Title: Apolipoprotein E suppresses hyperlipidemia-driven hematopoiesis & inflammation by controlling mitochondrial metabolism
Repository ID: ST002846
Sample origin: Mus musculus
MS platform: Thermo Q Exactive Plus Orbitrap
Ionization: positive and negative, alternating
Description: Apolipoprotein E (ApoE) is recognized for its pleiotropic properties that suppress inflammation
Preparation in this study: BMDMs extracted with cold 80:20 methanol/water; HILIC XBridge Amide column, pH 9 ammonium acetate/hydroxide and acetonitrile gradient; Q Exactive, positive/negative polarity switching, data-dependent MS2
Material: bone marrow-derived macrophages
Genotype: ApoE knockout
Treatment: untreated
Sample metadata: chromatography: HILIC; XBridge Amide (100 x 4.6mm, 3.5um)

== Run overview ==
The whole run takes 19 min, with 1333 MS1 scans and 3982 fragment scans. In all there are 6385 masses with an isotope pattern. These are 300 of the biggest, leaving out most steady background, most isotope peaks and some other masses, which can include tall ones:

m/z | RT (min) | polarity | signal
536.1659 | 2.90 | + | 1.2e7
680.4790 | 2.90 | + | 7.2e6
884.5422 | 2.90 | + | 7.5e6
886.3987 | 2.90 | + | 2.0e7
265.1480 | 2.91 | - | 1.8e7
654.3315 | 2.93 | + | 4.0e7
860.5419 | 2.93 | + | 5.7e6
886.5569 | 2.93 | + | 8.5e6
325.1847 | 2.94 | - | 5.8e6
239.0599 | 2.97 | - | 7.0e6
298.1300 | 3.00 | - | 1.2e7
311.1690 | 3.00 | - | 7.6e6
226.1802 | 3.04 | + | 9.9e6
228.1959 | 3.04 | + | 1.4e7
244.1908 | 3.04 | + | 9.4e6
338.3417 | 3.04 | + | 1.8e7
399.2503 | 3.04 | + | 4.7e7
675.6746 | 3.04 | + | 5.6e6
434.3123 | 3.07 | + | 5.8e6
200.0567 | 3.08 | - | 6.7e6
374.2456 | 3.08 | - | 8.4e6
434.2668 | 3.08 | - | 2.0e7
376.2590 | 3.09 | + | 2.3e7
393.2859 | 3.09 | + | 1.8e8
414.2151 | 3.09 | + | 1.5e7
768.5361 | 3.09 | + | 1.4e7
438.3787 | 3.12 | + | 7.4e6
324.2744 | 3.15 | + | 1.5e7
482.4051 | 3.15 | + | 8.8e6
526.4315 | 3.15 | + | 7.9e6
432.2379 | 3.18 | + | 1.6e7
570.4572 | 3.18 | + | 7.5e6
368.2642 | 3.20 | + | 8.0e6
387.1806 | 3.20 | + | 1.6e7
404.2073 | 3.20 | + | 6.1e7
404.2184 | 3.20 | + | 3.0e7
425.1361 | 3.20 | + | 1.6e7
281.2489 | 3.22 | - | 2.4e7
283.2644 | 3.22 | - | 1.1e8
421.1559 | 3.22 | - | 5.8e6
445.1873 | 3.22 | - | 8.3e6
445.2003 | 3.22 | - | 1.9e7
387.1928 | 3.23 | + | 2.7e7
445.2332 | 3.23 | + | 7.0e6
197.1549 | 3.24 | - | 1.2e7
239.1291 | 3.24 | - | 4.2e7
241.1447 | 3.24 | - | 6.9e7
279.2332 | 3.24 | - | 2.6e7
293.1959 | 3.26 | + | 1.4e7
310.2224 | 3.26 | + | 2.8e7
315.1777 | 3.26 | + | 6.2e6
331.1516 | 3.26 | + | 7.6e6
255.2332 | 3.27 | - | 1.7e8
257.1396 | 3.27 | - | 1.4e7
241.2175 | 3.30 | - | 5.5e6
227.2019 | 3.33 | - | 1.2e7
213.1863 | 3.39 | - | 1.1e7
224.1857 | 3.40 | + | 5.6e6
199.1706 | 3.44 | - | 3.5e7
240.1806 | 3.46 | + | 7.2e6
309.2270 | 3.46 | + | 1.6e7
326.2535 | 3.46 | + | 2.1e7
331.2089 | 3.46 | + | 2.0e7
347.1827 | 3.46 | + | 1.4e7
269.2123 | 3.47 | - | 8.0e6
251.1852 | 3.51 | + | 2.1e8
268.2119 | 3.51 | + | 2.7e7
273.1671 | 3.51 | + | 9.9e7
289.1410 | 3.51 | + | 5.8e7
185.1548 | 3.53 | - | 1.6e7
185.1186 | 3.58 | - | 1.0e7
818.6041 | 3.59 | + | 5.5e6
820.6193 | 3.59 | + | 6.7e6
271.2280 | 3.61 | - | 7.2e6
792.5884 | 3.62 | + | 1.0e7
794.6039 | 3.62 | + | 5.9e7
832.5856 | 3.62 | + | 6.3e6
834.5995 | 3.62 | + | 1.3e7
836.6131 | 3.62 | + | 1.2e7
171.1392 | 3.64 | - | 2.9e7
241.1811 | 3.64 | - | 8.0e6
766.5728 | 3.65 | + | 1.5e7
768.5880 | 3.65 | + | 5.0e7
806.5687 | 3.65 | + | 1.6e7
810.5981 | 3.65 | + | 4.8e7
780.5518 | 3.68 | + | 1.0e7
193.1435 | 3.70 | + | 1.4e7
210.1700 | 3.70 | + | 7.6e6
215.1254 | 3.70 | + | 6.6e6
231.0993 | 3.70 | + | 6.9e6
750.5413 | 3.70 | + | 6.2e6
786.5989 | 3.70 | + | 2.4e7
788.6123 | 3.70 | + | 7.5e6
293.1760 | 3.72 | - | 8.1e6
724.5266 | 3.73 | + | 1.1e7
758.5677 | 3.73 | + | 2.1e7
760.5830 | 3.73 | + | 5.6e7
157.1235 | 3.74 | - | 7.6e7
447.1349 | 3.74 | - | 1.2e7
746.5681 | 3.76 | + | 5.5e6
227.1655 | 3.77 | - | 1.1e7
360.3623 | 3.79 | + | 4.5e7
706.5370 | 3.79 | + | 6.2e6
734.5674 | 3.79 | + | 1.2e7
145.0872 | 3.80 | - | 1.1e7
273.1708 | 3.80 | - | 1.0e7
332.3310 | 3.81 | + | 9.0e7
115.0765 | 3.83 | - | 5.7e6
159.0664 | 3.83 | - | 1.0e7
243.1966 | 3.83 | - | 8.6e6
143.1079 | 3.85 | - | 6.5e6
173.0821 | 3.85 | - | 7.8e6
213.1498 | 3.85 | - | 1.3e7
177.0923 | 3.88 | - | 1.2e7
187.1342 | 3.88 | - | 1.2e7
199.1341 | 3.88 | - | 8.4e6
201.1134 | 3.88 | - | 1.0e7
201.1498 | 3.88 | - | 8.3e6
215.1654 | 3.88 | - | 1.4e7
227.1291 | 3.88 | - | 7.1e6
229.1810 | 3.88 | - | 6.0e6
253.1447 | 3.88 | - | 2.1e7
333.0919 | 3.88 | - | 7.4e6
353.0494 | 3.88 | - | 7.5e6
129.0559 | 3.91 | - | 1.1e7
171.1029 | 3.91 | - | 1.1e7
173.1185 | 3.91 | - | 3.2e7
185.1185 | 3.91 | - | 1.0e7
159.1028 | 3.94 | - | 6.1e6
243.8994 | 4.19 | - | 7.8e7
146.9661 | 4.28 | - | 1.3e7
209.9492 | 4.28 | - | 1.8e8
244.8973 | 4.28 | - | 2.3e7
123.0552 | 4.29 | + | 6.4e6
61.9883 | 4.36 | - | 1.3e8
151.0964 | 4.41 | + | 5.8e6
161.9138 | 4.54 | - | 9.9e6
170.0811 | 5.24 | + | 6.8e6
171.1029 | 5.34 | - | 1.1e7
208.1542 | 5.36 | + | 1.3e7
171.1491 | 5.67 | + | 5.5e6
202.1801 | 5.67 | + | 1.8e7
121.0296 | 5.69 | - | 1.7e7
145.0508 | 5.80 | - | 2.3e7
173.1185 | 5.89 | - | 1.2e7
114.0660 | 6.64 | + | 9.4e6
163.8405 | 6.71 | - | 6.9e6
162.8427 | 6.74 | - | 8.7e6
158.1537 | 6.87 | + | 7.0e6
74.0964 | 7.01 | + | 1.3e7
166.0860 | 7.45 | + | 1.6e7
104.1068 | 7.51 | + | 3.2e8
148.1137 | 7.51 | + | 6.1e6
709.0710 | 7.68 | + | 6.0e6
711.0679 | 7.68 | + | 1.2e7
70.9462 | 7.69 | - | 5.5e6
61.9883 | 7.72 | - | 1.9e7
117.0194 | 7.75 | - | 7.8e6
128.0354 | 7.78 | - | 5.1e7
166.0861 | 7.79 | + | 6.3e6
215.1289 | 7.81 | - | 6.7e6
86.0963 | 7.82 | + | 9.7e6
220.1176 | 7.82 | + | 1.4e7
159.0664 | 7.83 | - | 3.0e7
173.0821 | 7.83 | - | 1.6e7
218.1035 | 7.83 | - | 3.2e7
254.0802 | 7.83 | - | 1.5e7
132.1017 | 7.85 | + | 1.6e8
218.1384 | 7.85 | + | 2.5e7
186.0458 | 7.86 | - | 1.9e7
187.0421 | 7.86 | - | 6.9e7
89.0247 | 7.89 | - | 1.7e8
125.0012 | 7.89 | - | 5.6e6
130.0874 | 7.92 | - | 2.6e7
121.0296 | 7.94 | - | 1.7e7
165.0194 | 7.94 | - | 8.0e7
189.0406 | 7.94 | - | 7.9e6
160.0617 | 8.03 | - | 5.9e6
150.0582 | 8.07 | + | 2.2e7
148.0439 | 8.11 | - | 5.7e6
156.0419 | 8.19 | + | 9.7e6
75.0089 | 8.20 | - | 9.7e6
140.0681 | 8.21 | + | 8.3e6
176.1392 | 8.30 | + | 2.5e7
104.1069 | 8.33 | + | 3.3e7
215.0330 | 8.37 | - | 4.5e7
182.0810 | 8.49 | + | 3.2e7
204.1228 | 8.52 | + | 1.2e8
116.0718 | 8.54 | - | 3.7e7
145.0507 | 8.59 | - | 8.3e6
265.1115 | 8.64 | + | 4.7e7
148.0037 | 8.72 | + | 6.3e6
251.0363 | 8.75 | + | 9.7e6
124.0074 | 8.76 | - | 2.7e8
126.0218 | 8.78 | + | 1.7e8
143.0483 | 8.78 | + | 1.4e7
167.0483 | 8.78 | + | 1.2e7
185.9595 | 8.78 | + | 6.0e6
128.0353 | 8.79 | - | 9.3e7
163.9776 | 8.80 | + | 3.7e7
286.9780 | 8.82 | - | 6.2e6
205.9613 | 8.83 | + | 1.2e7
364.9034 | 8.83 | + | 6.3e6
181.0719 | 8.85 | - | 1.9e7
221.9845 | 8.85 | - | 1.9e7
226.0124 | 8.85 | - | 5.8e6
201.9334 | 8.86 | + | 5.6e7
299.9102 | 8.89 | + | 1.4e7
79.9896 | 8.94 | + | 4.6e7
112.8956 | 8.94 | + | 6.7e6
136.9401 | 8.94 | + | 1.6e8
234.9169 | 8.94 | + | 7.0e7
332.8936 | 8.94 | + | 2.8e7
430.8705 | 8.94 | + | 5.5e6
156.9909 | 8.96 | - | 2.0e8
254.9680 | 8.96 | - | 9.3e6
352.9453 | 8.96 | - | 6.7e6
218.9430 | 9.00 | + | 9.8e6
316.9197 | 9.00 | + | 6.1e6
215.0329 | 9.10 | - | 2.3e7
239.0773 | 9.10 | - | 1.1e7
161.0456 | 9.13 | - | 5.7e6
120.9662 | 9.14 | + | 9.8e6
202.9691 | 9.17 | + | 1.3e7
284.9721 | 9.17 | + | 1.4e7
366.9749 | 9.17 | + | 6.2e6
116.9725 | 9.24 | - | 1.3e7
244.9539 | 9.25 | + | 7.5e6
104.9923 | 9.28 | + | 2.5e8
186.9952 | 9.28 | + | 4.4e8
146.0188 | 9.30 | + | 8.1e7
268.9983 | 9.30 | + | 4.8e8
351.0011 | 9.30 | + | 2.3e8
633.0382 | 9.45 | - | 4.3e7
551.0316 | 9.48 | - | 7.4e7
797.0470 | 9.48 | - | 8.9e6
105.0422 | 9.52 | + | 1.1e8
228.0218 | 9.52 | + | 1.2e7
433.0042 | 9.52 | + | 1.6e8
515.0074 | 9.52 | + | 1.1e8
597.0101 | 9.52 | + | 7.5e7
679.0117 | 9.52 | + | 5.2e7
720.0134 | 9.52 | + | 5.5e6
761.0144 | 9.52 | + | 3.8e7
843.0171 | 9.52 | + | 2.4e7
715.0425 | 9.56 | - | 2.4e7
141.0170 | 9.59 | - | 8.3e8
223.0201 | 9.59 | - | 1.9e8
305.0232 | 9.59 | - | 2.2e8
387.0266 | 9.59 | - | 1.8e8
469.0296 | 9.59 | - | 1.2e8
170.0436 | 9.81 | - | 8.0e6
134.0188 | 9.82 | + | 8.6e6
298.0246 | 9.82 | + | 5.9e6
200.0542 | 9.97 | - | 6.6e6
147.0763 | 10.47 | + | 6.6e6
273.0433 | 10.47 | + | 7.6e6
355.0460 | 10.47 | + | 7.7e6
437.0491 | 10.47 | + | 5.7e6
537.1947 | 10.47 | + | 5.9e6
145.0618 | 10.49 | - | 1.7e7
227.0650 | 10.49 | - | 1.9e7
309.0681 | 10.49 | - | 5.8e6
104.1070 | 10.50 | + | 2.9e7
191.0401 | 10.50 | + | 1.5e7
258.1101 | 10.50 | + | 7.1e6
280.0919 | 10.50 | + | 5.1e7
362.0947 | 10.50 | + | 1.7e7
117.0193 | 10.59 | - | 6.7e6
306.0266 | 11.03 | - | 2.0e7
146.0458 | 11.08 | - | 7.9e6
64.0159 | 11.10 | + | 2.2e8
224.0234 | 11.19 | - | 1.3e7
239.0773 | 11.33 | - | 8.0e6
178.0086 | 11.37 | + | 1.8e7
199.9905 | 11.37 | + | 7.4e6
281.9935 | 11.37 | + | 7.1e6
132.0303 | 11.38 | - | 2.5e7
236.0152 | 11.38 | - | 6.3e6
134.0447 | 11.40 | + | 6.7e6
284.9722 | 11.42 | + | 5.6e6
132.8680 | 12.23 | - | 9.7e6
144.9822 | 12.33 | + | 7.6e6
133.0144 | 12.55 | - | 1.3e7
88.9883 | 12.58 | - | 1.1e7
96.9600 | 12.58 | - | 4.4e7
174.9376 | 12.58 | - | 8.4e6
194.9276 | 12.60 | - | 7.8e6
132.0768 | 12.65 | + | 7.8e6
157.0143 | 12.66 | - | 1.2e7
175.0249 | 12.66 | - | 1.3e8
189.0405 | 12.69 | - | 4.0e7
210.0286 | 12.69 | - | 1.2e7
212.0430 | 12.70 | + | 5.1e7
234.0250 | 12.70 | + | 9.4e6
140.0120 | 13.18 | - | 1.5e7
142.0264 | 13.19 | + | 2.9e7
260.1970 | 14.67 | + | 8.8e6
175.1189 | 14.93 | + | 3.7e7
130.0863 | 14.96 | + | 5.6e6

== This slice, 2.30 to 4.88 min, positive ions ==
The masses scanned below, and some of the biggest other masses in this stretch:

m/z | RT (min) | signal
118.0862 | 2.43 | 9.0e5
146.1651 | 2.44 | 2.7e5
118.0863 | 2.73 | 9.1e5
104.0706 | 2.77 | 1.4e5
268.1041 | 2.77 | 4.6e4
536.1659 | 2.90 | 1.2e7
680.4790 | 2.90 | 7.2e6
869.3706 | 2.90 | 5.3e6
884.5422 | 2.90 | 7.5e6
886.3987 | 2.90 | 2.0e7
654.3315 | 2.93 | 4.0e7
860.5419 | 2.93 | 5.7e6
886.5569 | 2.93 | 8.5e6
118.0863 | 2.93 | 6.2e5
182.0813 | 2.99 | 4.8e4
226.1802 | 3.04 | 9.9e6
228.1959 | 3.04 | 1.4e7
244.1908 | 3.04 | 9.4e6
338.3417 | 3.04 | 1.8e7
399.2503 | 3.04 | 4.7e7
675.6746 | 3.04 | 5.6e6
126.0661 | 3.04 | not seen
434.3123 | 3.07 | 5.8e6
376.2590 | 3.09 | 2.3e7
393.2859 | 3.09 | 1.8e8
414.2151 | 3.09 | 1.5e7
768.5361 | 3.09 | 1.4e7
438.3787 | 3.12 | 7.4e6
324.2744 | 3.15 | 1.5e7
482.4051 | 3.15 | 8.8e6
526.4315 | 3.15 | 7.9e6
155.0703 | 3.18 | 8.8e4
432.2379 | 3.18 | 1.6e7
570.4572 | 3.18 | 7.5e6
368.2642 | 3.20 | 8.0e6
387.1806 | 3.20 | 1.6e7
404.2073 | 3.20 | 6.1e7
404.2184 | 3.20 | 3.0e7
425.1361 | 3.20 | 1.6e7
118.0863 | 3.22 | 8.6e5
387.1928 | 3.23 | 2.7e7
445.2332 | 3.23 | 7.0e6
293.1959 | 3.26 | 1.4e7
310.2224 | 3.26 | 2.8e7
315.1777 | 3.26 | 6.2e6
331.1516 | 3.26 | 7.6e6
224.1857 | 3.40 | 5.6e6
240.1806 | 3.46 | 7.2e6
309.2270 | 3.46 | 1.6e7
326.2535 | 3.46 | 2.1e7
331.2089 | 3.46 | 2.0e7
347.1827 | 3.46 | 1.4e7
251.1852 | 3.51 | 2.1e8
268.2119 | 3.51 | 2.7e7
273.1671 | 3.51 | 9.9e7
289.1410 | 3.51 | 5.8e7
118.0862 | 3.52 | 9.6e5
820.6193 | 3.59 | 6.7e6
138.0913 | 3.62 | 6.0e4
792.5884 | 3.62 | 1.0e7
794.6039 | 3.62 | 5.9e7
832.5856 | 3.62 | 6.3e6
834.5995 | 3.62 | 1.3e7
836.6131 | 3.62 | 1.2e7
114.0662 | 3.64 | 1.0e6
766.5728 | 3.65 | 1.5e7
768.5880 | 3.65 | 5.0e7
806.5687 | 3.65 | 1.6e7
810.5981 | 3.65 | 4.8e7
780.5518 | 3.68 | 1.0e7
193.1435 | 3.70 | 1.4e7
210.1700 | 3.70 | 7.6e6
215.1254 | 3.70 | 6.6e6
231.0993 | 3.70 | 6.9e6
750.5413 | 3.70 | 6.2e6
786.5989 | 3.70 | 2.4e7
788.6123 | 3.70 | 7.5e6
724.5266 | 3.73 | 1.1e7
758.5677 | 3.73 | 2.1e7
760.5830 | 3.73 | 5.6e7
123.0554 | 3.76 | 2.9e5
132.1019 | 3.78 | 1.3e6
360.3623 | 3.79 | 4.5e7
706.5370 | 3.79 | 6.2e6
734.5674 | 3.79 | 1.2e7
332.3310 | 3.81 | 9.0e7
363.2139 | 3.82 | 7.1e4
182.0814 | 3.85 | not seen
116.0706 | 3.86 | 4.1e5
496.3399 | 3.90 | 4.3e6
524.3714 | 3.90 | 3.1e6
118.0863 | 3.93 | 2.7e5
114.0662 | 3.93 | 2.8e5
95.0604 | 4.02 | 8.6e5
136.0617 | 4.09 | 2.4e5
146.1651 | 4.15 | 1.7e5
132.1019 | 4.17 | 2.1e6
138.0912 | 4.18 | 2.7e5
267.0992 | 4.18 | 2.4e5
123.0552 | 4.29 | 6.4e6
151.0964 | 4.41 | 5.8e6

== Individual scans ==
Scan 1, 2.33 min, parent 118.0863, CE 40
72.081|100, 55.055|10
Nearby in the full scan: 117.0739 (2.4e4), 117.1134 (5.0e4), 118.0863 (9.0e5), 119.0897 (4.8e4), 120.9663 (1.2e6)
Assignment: Ion formula C5H12NO2+; adduct and structure open. Estimated probability 1.00. Class: Carboxylic acids and derivatives.
Peak formulas, by exact mass: 72.081 = C4H10N+ | 55.055 = C4H7+

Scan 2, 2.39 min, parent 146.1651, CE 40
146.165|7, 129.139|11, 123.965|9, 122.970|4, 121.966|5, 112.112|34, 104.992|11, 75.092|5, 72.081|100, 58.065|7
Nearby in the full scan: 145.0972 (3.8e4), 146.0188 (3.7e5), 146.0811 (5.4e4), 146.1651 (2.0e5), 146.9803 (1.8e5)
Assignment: Level 2: spermidine | C7H19N3 | [M+H]+ | NCCCCNCCCN.
Peak formulas, by exact mass: 146.165 = C7H20N3+ (precursor) | 129.139 = C7H17N2+ | 75.092 = C3H11N2+ | 72.081 = C4H10N+ (*CCCCN) | 58.065 = C3H8N+

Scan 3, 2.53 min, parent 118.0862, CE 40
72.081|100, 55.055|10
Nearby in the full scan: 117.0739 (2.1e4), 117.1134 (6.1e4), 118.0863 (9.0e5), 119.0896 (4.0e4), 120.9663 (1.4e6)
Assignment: Ion formula C5H12NO2+; adduct and structure open. Estimated probability 1.00.
Peak formulas, by exact mass: 72.081 = C4H10N+ | 55.055 = C4H7+

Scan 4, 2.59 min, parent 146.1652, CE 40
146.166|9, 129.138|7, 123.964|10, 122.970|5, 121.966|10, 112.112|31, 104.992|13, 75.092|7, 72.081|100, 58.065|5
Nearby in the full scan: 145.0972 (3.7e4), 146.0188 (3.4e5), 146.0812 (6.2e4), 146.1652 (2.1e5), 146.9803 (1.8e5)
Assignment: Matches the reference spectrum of spermidine. Formula C7H19N3, ion [M+H]+, structure NCCCCNCCCN.
Peak formulas, by exact mass: 146.166 = C7H20N3+ (precursor) | 129.138 = C7H17N2+ | 75.092 = C3H11N2+ | 72.081 = C4H10N+ (*CCCCN) | 58.065 = C3H8N+

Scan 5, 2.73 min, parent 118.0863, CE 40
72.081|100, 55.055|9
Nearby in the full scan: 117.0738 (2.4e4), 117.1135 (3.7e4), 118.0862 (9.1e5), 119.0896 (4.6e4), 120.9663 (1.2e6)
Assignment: Ion formula C5H12NO2+; adduct and structure open. Estimated probability 1.00. Class: Carboxylic acids and derivatives.
Peak formulas, by exact mass: 72.081 = C4H10N+ | 55.055 = C4H7+

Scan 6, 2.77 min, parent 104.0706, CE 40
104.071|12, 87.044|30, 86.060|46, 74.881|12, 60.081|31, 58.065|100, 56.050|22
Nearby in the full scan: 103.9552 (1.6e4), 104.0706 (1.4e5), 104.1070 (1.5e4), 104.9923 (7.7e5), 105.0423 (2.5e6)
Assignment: C4H10NO2+; most likely C4H9NO2 as [M+H]+. No structure assigned. Estimated probability 0.88.
Peak formulas, by exact mass: 104.071 = C4H10NO2+ (precursor) | 87.044 = C4H7O2+ | 86.060 = C4H8NO+ | 60.081 = C3H10N+ | 58.065 = C3H8N+ | 56.050 = C3H6N+

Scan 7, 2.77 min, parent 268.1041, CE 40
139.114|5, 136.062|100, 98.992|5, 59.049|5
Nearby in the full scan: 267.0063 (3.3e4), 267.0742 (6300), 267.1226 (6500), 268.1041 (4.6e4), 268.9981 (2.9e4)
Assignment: Ion formula C10H14N5O4+; adduct and structure open. Estimated probability 1.00.
Peak formulas, by exact mass: 136.062 = C5H6N5+ | 59.049 = C3H7O+
Ranked candidates for C10H13N5O4 [M+H]+: Adenosine, Nc1ncnc2c1ncn2C1OC(CO)C(O)C1O 30% | 2-(hydroxymethyl)-5-(2-imino-1H-purin-9-yl)oxolane-3,4-diol, N=c1nc2c(c[nH]1)ncn2C1OC(CO)C(O)C1O 6% | something else 64%

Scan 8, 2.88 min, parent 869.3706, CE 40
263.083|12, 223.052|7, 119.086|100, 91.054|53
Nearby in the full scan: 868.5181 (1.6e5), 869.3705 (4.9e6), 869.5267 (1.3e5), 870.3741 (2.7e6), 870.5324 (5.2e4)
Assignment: Ion formula probably C53H59O7P2+. Estimated probability 0.53.
Peak formulas, by exact mass: 263.083 = C14H16O3P+ | 223.052 = C11H12O3P+ | 119.086 = C9H11+ | 91.054 = C7H7+

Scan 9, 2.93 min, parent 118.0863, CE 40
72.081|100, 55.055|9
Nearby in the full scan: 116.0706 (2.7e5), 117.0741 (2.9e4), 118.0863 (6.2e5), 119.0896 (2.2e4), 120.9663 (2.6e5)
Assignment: Ion formula C5H12NO2+; adduct and structure open. Estimated probability 1.00. Class: Carboxylic acids and derivatives.
Peak formulas, by exact mass: 72.081 = C4H10N+ | 55.055 = C4H7+

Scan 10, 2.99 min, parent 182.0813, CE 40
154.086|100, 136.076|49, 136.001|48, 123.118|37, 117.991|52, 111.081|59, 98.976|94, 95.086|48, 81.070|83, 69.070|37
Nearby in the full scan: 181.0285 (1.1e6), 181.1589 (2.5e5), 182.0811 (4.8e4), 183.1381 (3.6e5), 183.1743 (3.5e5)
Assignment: Ion formula C9H12NO3+; adduct and structure open. Estimated probability 0.96.
Peak formulas, by exact mass: 154.086 = C8H12NO2+ | 136.076 = C8H10NO+ | 111.081 = C7H11O+ | 95.086 = C7H11+ | 81.070 = C6H9+ | 69.070 = C5H9+

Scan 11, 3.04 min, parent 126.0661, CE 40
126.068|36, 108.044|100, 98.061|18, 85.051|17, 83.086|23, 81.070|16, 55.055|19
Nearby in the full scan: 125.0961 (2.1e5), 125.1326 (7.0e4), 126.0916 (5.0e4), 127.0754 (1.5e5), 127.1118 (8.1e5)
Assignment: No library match. No confident formula. By mass alone: 81.070 C6H9+, 55.055 C4H7+.

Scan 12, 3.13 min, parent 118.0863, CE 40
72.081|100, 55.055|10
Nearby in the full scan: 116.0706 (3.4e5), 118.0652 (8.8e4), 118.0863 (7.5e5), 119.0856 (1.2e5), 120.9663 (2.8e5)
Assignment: Ion formula C5H12NO2+; adduct and structure open. Estimated probability 1.00. Class: Carboxylic acids and derivatives.
Peak formulas, by exact mass: 72.081 = C4H10N+ | 55.055 = C4H7+

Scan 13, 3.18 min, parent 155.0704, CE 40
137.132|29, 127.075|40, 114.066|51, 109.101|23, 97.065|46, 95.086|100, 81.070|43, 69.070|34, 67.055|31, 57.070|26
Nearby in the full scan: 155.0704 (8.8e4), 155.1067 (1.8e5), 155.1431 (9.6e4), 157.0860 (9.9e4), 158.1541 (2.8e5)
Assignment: Ion formula C8H11O3+; adduct and structure open. Estimated probability 1.00.
Peak formulas, by exact mass: 127.075 = C7H11O2+ | 97.065 = C6H9O+ | 81.070 = C6H9+ | 69.070 = C5H9+ | 67.055 = C5H7+ | 57.070 = C4H9+
Ranked candidates for C8H10O3 [M+H]+: hexahydrophthalic anhydride, O=C1OC(=O)C2CCCCC12 7% | Hydroxytyrosol, OCCc1ccc(O)c(O)c1 6% | something else 87%

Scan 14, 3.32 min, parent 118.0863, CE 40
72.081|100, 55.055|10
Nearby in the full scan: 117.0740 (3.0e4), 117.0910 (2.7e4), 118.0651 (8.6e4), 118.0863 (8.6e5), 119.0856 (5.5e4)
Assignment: Ion formula C5H12NO2+; adduct and structure open. Estimated probability 1.00. Class: Carboxylic acids and derivatives.
Peak formulas, by exact mass: 72.081 = C4H10N+ | 55.055 = C4H7+

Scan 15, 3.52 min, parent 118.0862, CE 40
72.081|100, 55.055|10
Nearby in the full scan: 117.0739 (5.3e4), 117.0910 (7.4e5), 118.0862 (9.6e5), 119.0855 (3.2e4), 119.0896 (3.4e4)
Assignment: Ion formula C5H12NO2+; adduct and structure open. Estimated probability 1.00. Class: Carboxylic acids and derivatives.
Peak formulas, by exact mass: 72.081 = C4H10N+ | 55.055 = C4H7+

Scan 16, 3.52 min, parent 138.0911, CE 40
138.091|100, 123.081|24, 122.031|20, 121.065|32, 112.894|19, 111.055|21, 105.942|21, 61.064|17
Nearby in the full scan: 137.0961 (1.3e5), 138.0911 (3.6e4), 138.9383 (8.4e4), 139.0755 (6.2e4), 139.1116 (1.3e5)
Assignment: Ion formula probably C8H12NO+.

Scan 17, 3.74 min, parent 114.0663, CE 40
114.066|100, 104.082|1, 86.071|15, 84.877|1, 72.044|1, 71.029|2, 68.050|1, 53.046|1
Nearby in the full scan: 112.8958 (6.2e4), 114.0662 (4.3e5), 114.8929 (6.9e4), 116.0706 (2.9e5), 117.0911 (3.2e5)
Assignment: Tentatively Creatinine, CN1CC(=O)NC1=N (C4H7N3O, [M+H]+). Estimated probability 0.64.
Peak formulas, by exact mass: 114.066 = C4H8N3O+ (precursor) | 86.071 = C3H8N3+ | 72.044 = C3H6NO+
Ranked candidates: Creatinine, CN1CC(=O)NC1=N as [M+H]+ 64% | Creatine, CN(CC(=O)O)C(=N)N as [M+H-H2O]+ 3% | something else 33%

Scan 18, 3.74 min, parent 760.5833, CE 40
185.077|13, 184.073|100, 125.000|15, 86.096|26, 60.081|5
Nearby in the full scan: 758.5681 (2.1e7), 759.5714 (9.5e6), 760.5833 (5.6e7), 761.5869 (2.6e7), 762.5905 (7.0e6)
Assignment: PC 34:1, C42H82NO8P, [M+H]+; phosphatidylcholine by its class-specific fragments.
Peak formulas, by exact mass: 184.073 = C5H15NO4P+ | 125.000 = C2H6O4P+ | 86.096 = C5H12N+ | 60.081 = C3H10N+

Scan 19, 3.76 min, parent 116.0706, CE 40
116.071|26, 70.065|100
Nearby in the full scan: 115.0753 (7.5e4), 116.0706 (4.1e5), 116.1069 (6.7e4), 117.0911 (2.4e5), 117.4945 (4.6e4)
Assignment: Likely Proline, O=C(O)C1CCCN1 or a close isomer (C5H9NO2, [M+H]+). Estimated probability 0.84. Class: Carboxylic acids and derivatives.
Peak formulas, by exact mass: 116.071 = C5H10NO2+ (precursor) | 70.065 = C4H8N+
Ranked candidates for C5H9NO2 [M+H]+: Proline, O=C(O)C1CCCN1 49% | something else 51%

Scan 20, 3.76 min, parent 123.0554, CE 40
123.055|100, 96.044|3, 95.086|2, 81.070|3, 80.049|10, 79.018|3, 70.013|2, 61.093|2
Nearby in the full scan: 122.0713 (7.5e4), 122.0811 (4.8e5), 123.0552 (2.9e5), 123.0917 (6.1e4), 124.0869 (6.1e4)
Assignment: C6H6N2O, seen as [M+H]+; assigned to Nicotinamide, NC(=O)c1cccnc1. Estimated probability 0.92. Class: Pyridines and derivatives.
Peak formulas, by exact mass: 123.055 = C6H7N2O+ (precursor) | 96.044 = C5H6NO+ | 80.049 = C5H6N+ | 79.018 = C5H3O+
Ranked candidates for C6H6N2O [M+H]+: Nicotinamide, NC(=O)c1cccnc1 92% | something else 8%

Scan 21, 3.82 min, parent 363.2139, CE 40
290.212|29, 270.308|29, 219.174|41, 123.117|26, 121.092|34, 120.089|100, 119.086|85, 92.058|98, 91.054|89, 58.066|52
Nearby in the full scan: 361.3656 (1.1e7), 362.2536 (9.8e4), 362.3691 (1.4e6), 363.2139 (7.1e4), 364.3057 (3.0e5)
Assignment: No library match. No confident formula. By mass alone: 123.117 C9H15+, 119.086 C9H11+, 91.054 C7H7+, 58.066 C3H8N+. The spectrum may be mixed.

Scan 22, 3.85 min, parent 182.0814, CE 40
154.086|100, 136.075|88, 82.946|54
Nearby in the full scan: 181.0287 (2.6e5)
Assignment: Ion formula C9H12NO3+; adduct and structure open. This scan alone may not settle the call. Estimated probability 0.97.
Peak formulas, by exact mass: 154.086 = C8H12NO2+ | 136.075 = C8H10NO+
Ranked candidates for C9H11NO3 [M+H]+: O=C(O)c1ccc(CCCO)cn1 (in silico) 11% | 5-ethyl-4-methoxypyridine-2-carboxylic acid, CCc1cnc(C(=O)O)cc1OC 9% | something else 80%

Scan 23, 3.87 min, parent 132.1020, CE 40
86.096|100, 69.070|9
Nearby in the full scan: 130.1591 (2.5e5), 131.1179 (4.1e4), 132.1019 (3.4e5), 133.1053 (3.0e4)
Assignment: [M+H]+ of C6H13NO2; a weak lead is Isoleucine, CCC(C)C(N)C(=O)O or something close to it. Estimated probability 0.53. Class: Carboxylic acids and derivatives.
Peak formulas, by exact mass: 86.096 = C5H12N+ | 69.070 = C5H9+
Ranked candidates for C6H13NO2 [M+H]+: Isoleucine, CCC(C)C(N)C(=O)O 32% | Leucine, CC(C)CC(N)C(=O)O 9% | Norleucine, CCCCC(N)C(=O)O 3% | something else 56%

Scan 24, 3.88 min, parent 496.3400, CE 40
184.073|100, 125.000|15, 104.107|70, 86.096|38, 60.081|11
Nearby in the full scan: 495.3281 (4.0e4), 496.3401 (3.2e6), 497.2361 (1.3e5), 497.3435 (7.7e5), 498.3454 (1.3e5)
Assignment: [M+H]+ of LPC 16:0, C24H50NO7P (rule-based lipid annotation). The spectrum gives chain length, not branching or attachment site.
Peak formulas, by exact mass: 184.073 = C5H15NO4P+ | 125.000 = C2H6O4P+ | 104.107 = C5H14NO+ | 86.096 = C5H12N+ | 60.081 = C3H10N+

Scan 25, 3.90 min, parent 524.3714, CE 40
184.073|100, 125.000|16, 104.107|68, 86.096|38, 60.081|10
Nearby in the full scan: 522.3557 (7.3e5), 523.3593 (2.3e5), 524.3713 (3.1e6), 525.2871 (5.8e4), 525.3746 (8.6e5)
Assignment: Lipid: LPC 18:0 (C26H54NO7P, [M+H]+).
Peak formulas, by exact mass: 184.073 = C5H15NO4P+ | 125.000 = C2H6O4P+ | 104.107 = C5H14NO+ | 86.096 = C5H12N+ | 60.081 = C3H10N+

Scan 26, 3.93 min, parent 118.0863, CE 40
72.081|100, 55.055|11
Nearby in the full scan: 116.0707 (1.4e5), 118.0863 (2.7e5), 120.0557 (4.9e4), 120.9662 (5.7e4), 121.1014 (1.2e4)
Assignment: Ion formula C5H12NO2+; adduct and structure open. Estimated probability 1.00.
Peak formulas, by exact mass: 72.081 = C4H10N+ | 55.055 = C4H7+

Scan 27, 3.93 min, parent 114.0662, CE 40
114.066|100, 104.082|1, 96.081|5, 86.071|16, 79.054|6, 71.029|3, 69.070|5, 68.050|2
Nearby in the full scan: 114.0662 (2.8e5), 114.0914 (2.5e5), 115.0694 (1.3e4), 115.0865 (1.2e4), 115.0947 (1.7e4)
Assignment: Likely Creatinine, CN1CC(=O)NC1=N or a close isomer (C4H7N3O, [M+H]+).

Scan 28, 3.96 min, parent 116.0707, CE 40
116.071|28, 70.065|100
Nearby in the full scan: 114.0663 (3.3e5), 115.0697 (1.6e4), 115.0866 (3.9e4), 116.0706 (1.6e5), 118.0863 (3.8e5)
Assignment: C5H10NO2+; most likely C5H9NO2 as [M+H]+. No structure assigned. Estimated probability 0.83.
Peak formulas, by exact mass: 116.071 = C5H10NO2+ (precursor) | 70.065 = C4H8N+
Ranked candidates for C5H9NO2 [M+H]+: Proline, O=C(O)C1CCCN1 36% | Allylglycine, C=CCC(N)C(=O)O 4% | something else 60%

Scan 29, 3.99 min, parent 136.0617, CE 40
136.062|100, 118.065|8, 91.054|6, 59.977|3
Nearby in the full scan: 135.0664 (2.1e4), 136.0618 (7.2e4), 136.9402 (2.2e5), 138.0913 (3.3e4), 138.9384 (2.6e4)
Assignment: Ion formula probably C5H6N5+.

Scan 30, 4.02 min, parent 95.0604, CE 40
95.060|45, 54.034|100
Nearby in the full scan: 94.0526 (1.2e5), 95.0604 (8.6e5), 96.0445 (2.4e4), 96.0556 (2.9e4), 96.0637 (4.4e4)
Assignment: Ion formula C5H7N2+; adduct and structure open. This scan alone may not settle the call. Estimated probability 0.96.
Peak formulas, by exact mass: 95.060 = C5H7N2+ (precursor) | 54.034 = C3H4N+

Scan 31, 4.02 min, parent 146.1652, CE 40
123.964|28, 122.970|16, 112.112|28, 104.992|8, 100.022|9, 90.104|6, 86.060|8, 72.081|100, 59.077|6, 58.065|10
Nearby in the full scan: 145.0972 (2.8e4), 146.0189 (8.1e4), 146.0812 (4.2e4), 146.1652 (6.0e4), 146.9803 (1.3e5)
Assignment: [M+H]+ of C7H19N3: spermidine, NCCCCNCCCN, or an isomer much like it. Estimated probability 0.90. Class: Organonitrogen compounds.
Peak formulas, by exact mass: 72.081 = C4H10N+ | 58.065 = C3H8N+
Ranked candidates for C7H19N3 [M+H]+: spermidine, NCCCCNCCCN 49% | something else 51%

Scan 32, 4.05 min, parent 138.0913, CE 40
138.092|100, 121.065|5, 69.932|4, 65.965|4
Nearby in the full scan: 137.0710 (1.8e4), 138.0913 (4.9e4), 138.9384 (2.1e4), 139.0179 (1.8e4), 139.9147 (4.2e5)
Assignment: Ion formula C8H12NO+; adduct and structure open.

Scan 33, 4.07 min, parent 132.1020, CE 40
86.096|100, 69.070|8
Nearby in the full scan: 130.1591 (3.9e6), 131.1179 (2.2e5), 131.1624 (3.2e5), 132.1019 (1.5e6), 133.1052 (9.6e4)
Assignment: [M+H]+ of C6H13NO2; a weak lead is Isoleucine, CCC(C)C(N)C(=O)O or something close to it. Estimated probability 0.53. Class: Carboxylic acids and derivatives.
Peak formulas, by exact mass: 86.096 = C5H12N+ | 69.070 = C5H9+
Ranked candidates for C6H13NO2 [M+H]+: Isoleucine, CCC(C)C(N)C(=O)O 32% | Leucine, CC(C)CC(N)C(=O)O 9% | Norleucine, CCCCC(N)C(=O)O 3% | something else 56%

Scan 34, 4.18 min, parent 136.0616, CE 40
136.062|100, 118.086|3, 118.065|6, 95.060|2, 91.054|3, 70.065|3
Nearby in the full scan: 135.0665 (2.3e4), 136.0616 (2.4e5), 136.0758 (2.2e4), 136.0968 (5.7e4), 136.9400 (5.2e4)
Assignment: Ion formula probably C5H6N5+.

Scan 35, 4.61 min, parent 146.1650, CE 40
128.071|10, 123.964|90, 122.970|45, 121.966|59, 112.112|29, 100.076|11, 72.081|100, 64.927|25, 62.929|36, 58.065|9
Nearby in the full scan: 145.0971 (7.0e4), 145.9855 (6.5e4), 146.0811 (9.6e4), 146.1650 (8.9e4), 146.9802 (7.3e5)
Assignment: Likely spermidine, NCCCCNCCCN or a close isomer (C7H19N3, [M+H]+). Much of the strong signal is not assigned to this ion. The spectrum may be mixed.

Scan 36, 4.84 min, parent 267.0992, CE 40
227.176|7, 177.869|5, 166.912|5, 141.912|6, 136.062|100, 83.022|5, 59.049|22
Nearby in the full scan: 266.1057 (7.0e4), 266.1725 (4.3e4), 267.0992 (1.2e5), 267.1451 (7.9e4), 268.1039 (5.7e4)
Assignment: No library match. No confident formula. By mass alone: 59.049 C3H7O+. The spectrum may be mixed.

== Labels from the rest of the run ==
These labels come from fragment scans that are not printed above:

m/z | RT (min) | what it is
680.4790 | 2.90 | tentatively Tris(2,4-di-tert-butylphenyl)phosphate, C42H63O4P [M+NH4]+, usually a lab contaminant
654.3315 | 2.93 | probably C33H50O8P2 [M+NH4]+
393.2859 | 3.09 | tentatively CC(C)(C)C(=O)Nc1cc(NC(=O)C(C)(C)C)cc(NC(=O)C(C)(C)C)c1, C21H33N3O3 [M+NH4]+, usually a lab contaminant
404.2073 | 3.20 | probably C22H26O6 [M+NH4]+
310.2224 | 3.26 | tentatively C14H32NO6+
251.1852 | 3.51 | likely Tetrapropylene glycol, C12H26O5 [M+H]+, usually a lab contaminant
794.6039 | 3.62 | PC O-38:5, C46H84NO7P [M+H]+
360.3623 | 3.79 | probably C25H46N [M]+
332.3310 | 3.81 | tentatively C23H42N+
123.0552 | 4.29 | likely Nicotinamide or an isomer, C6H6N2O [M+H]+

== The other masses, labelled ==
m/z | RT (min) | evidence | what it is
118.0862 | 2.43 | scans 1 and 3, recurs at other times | C5H12NO2+ (perhaps background, or a peak's tail)
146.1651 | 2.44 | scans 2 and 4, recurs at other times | putatively spermidine, C7H19N3 [M+H]+ (perhaps background, or a peak's tail)
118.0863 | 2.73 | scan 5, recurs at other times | C5H12NO2+ (perhaps background, or a peak's tail)
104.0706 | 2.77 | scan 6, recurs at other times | probably C4H9NO2 [M+H]+ (perhaps background, or a peak's tail)
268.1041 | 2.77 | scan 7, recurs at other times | C10H14N5O4+ (perhaps background, or a peak's tail)
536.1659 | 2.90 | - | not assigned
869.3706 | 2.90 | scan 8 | tentatively C53H59O7P2+
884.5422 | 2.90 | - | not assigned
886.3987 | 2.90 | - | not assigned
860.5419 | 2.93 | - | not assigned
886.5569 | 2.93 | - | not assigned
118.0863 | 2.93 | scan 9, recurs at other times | C5H12NO2+ (perhaps background, or a peak's tail)
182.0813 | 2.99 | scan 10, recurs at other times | C9H12NO3+ (perhaps background, or a peak's tail)
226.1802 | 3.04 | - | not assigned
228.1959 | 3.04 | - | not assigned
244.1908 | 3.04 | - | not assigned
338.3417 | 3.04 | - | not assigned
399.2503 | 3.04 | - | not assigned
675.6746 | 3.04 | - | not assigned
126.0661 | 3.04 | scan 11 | not assigned
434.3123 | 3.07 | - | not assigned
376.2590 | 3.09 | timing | probably [M+H]+ of the molecule that gives 393.2859 (C21H33N3O3), usually a lab contaminant
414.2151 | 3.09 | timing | probably [M+K]+ of the molecule that gives 393.2859 (C21H33N3O3), usually a lab contaminant
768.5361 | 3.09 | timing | probably [2M+NH4]+ of the molecule that gives 393.2859 (C21H33N3O3), usually a lab contaminant
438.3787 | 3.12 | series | probably an ethoxylated polymer, in a series 44.026 Da apart in neutral mass
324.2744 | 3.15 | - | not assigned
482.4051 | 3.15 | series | probably an ethoxylated polymer, in a series 44.026 Da apart in neutral mass
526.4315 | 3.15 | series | probably an ethoxylated polymer, in a series 44.026 Da apart in neutral mass
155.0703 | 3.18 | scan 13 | C8H11O3+
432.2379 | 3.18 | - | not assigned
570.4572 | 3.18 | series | probably an ethoxylated polymer, in a series 44.026 Da apart in neutral mass
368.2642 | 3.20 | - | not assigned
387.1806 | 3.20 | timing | probably [M+H]+ of the molecule that gives 404.2073 (C22H26O6)
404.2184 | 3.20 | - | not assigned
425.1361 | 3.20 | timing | probably [M+K]+ of the molecule that gives 404.2073 (C22H26O6)
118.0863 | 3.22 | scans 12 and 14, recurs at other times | C5H12NO2+ (perhaps background, or a peak's tail)
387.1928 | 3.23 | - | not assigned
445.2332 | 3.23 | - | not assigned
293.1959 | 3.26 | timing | probably [M+H]+ of the molecule that gives 310.2224 (tentatively C14H28O6)
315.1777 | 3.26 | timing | probably [M+Na]+ of the molecule that gives 310.2224 (tentatively C14H28O6)
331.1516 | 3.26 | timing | probably [M+K]+ of the molecule that gives 310.2224 (tentatively C14H28O6)
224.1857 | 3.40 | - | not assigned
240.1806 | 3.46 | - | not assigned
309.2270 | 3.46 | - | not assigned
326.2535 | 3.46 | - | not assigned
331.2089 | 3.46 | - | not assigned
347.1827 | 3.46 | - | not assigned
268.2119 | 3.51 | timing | probably [M+NH4]+ of the molecule that gives 251.1852 (likely Tetrapropylene glycol), usually a lab contaminant
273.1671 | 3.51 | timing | probably [M+Na]+ of the molecule that gives 251.1852 (likely Tetrapropylene glycol), usually a lab contaminant
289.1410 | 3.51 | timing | probably [M+K]+ of the molecule that gives 251.1852 (likely Tetrapropylene glycol), usually a lab contaminant
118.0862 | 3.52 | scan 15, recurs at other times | C5H12NO2+ (perhaps background, or a peak's tail)
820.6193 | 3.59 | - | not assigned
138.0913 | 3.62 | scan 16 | tentatively C8H12NO+
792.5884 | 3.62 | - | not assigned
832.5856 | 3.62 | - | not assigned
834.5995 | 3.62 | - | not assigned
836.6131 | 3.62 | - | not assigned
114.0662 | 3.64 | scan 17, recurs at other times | tentatively Creatinine, C4H7N3O [M+H]+ (perhaps background, or a peak's tail)
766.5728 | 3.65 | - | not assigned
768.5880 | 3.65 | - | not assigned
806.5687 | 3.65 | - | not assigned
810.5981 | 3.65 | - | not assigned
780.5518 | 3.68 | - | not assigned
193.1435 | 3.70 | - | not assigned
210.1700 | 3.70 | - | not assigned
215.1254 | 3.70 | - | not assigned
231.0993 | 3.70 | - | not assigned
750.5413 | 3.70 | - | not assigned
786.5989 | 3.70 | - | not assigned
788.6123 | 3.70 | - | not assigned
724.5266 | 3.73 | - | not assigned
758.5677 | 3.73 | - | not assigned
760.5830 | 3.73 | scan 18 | PC 34:1, C42H82NO8P [M+H]+
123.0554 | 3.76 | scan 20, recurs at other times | Nicotinamide, C6H6N2O [M+H]+ (perhaps background, or a peak's tail)
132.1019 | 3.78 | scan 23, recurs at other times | tentatively Isoleucine or an isomer, C6H13NO2 [M+H]+ (perhaps background, or a peak's tail)
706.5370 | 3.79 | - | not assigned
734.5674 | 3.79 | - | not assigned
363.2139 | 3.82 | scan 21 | not assigned
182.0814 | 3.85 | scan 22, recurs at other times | probably C9H12NO3+ (not in the survey scan, so doubtful) (perhaps background, or a peak's tail)
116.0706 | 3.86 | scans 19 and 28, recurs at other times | likely Proline or an isomer, C5H9NO2 [M+H]+ (perhaps background, or a peak's tail)
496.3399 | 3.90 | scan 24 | LPC 16:0, C24H50NO7P [M+H]+
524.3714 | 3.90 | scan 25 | LPC 18:0, C26H54NO7P [M+H]+
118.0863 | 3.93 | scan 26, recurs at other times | C5H12NO2+ (perhaps background, or a peak's tail)
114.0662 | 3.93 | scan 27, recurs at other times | likely Creatinine or an isomer, C4H7N3O [M+H]+ (perhaps background, or a peak's tail)
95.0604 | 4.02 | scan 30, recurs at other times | probably C5H7N2+ (perhaps background, or a peak's tail)
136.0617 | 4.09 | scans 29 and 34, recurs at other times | tentatively C5H6N5+ (perhaps background, or a peak's tail)
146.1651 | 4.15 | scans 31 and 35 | spermidine or an isomer, C7H19N3 [M+H]+
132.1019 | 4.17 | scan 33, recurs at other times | tentatively Isoleucine or an isomer, C6H13NO2 [M+H]+ (perhaps background, or a peak's tail)
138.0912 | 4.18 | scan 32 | probably C8H12NO+
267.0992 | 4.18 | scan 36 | not assigned
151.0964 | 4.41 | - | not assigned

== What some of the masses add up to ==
- At 3.09 min, 4 masses probably come from one molecule, tentatively CC(C)(C)C(=O)Nc1cc(NC(=O)C(C)(C)C)cc(NC(=O)C(C)(C)C)c1 (C21H33N3O3), usually a lab contaminant: 393.2859 [M+NH4]+, 376.2590 [M+H]+, 414.2151 [M+K]+ and 768.5361 [2M+NH4]+.
- At 3.20 min, 3 masses probably come from one molecule, C22H26O6: 404.2073 [M+NH4]+, 387.1806 [M+H]+ and 425.1361 [M+K]+.
- At 3.26 min, 4 masses probably come from one molecule, C14H28O6: 310.2224 [M+NH4]+, 293.1959 [M+H]+, 315.1777 [M+Na]+ and 331.1516 [M+K]+.
- At 3.51 min, 4 masses probably come from one molecule, likely Tetrapropylene glycol (C12H26O5), usually a lab contaminant: 251.1852 [M+H]+, 273.1671 [M+Na]+, 268.2119 [M+NH4]+ and 289.1410 [M+K]+.